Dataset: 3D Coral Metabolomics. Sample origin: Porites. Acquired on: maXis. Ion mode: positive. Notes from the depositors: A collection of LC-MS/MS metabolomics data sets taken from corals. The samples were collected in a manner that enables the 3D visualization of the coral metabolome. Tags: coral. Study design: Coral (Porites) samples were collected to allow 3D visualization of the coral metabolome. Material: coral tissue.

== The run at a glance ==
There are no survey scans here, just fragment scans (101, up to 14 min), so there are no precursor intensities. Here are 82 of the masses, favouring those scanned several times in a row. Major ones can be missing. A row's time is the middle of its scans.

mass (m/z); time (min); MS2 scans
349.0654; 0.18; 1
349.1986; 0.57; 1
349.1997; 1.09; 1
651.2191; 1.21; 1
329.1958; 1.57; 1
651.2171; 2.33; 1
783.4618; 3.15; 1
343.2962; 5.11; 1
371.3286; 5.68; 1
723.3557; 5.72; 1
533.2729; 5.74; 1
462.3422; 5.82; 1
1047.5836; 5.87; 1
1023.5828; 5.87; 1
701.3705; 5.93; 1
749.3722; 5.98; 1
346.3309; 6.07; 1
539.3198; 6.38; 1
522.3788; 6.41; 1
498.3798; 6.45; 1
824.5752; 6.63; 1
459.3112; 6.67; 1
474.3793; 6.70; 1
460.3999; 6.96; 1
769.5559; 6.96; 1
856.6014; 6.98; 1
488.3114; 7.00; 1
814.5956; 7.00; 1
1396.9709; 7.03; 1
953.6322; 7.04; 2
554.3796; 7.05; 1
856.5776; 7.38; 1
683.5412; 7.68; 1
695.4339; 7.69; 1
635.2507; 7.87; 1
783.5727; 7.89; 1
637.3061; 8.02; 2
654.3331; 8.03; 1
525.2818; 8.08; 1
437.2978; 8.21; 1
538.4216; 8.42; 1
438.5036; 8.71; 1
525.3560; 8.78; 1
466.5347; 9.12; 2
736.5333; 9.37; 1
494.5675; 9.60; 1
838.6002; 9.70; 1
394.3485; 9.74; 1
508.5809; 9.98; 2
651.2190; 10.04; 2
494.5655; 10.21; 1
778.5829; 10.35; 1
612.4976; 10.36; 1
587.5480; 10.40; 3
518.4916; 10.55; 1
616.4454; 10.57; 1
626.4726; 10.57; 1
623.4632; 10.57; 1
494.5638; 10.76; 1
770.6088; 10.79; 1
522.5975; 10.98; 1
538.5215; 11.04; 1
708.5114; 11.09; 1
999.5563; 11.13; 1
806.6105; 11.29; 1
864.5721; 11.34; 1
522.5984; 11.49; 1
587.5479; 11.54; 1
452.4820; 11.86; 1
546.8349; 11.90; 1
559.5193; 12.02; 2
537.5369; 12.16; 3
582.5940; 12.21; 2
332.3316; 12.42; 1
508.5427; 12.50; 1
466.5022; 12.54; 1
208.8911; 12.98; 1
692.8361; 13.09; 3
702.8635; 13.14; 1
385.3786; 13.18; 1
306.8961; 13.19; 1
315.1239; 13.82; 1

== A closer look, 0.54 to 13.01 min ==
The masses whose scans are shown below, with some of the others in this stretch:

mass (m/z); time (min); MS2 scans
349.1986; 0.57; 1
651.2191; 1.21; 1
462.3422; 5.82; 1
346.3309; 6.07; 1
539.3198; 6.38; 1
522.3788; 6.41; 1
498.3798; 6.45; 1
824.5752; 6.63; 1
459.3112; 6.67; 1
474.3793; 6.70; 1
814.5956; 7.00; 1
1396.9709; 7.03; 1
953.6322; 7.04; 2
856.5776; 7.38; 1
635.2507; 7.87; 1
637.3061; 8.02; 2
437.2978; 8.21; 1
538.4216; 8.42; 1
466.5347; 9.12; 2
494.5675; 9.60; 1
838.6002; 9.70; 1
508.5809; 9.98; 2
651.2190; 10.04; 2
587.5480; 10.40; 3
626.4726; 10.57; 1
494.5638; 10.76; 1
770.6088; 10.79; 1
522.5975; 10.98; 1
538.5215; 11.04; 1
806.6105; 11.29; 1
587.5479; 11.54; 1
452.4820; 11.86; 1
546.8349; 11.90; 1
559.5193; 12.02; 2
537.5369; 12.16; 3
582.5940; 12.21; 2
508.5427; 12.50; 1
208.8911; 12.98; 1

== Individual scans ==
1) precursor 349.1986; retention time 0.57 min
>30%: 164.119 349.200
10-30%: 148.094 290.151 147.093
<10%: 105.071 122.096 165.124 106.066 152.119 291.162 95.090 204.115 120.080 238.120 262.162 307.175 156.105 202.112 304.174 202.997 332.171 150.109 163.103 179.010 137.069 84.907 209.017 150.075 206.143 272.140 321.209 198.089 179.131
Small ions: 122.096 C8H12N+, 105.071 C8H9+.

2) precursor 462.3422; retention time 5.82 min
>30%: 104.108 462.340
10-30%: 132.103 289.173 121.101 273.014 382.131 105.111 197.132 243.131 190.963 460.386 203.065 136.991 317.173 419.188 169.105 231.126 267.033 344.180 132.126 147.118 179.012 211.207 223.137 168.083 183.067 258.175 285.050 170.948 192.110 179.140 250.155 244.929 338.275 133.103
Best ion formula, uncertain: C24H48NO7+.

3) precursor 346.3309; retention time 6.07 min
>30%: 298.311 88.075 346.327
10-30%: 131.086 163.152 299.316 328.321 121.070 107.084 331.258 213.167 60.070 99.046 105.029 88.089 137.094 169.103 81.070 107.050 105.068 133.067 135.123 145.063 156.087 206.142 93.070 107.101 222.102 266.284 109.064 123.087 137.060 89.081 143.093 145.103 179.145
Best ion formula, uncertain: C20H44NO3+.

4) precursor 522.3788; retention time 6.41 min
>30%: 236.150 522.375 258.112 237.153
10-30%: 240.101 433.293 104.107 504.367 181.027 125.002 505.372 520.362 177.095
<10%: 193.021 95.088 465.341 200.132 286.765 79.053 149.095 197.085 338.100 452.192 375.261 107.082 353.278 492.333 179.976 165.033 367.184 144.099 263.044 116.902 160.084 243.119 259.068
Best ion formula, uncertain: C30H52NO6+.
Assigned peaks: 522.375 = C30H52NO6+ precursor | 504.367 = C30H50NO5+ | 492.333 = C28H46NO6+ | 433.293 = C26H41O5+ | 258.112 = C15H16NO3+ | 243.119 = C19H15+ | 240.101 = C15H14NO2+ | 236.150 = C10H22NO5+ | 104.107 = C5H14NO+ | 79.053 = C6H7+

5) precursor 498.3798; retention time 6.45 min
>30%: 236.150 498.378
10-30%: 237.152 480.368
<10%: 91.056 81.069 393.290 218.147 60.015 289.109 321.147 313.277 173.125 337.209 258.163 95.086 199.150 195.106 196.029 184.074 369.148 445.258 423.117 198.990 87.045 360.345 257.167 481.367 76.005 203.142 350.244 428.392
Best ion formula, uncertain: C28H52NO6+.
Assigned peaks: 498.378 = C28H52NO6+ precursor | 480.368 = C28H50NO5+ | 360.345 = C21H46NO3+ | 236.150 = C10H22NO5+ | 203.142 = C14H19O+ | 95.086 = C7H11+ | 87.045 = C4H7O2+ | 81.069 = C6H9+

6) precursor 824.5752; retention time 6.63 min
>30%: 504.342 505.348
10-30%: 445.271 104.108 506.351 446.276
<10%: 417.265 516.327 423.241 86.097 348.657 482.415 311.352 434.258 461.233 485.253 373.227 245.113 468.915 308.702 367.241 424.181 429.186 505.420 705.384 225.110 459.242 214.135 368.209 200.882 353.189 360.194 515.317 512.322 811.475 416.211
Small ions: 104.108 C5H14NO+, 86.097 C5H12N+.

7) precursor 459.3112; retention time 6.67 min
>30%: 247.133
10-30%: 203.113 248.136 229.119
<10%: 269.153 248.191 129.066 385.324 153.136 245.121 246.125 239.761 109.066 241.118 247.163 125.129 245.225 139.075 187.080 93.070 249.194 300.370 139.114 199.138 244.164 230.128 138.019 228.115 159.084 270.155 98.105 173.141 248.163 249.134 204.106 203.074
Small ions: 109.066 C7H9O+, 93.070 C7H9+.

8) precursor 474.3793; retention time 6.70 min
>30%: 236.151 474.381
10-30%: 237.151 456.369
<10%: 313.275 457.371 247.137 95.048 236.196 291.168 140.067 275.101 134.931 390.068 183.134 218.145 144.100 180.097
Fragments are those of a lyso-DGTS or lyso-DGTA betaine lipid. Mass fits LDGTS 16:0, C26H51NO6, as [M+H]+. The spectrum gives chain length, not branching or attachment site.
Assigned peaks: 474.381 = C26H52NO6+ precursor | 456.369 = C26H50NO5+ | 313.275 = C19H37O3+ | 236.151 = C10H22NO5+

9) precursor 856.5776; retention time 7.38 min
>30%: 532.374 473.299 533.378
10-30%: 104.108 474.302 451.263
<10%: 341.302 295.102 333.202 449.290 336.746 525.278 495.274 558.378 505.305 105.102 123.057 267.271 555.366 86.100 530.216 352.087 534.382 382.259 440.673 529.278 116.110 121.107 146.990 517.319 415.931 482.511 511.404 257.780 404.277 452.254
Small ions: 105.102 C4H13N2O+, 104.108 C5H14NO+.

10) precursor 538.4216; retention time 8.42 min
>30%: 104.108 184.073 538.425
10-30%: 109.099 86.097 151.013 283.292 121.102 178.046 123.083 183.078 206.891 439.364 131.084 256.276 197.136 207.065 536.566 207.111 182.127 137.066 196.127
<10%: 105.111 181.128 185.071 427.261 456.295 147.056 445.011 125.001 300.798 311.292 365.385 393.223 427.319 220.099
Ion C28H61NO6P+, likely [M+H]+ of C28H60NO6P; structure open.

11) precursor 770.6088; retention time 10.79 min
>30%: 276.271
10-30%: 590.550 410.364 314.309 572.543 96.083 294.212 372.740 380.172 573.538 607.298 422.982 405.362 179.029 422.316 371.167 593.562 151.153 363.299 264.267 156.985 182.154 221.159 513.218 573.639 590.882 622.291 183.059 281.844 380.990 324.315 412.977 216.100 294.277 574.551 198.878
Neutral losses: C6H12O6 to 590.550.

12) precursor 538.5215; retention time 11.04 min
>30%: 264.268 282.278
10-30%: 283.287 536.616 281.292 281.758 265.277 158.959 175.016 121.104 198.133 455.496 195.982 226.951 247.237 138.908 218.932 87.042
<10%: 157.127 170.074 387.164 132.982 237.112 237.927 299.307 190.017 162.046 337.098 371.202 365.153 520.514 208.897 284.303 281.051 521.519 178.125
[M+H]+ of Cer 18:1;O2/16:0, C34H67NO3 (rule-based lipid annotation). Double-bond positions are not determined.
Assigned peaks: 282.278 = C18H36NO+ | 264.268 = C18H34N+

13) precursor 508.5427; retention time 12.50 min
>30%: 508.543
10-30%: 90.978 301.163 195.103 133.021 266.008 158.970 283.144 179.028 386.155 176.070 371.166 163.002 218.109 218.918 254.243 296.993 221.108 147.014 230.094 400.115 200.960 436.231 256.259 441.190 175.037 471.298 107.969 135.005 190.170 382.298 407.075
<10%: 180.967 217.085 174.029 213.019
Best ion formula, uncertain: C34H70NO+. A better scan would help confirm this. Much of the strong signal is not assigned to this ion.

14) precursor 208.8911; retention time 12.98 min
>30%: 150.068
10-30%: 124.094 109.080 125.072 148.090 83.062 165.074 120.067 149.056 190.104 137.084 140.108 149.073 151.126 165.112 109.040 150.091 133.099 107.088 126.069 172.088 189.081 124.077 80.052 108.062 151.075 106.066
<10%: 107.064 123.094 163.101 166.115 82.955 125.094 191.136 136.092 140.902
Unknown.

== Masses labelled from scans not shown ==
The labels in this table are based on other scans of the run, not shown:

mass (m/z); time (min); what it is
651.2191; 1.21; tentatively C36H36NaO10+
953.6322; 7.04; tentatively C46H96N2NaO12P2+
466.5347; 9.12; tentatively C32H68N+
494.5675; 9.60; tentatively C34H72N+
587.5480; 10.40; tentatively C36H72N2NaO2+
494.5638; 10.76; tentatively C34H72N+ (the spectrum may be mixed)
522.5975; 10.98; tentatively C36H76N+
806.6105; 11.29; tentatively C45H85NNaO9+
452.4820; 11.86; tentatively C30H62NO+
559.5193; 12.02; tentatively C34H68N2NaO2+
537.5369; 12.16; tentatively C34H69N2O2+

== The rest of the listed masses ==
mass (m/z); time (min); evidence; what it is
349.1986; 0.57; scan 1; not assigned
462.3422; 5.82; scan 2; tentatively C24H48NO7+
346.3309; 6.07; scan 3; tentatively C20H44NO3+
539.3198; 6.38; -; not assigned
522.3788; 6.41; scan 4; tentatively C30H52NO6+
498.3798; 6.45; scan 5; tentatively C28H52NO6+
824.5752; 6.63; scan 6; not assigned
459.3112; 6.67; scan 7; not assigned
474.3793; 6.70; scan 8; LDGTS 16:0, C26H51NO6 [M+H]+
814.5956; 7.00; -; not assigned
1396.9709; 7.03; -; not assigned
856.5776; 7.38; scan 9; not assigned
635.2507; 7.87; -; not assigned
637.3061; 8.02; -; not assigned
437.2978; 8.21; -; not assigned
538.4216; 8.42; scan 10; probably C28H60NO6P [M+H]+
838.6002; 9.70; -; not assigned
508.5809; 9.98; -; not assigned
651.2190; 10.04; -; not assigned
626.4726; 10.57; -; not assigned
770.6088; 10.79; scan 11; not assigned
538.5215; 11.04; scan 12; Cer 18:1;O2/16:0, C34H67NO3 [M+H]+
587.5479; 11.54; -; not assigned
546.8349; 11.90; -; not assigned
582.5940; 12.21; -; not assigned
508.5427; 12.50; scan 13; tentatively C34H70NO+ (the spectrum may be mixed)
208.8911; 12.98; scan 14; not assigned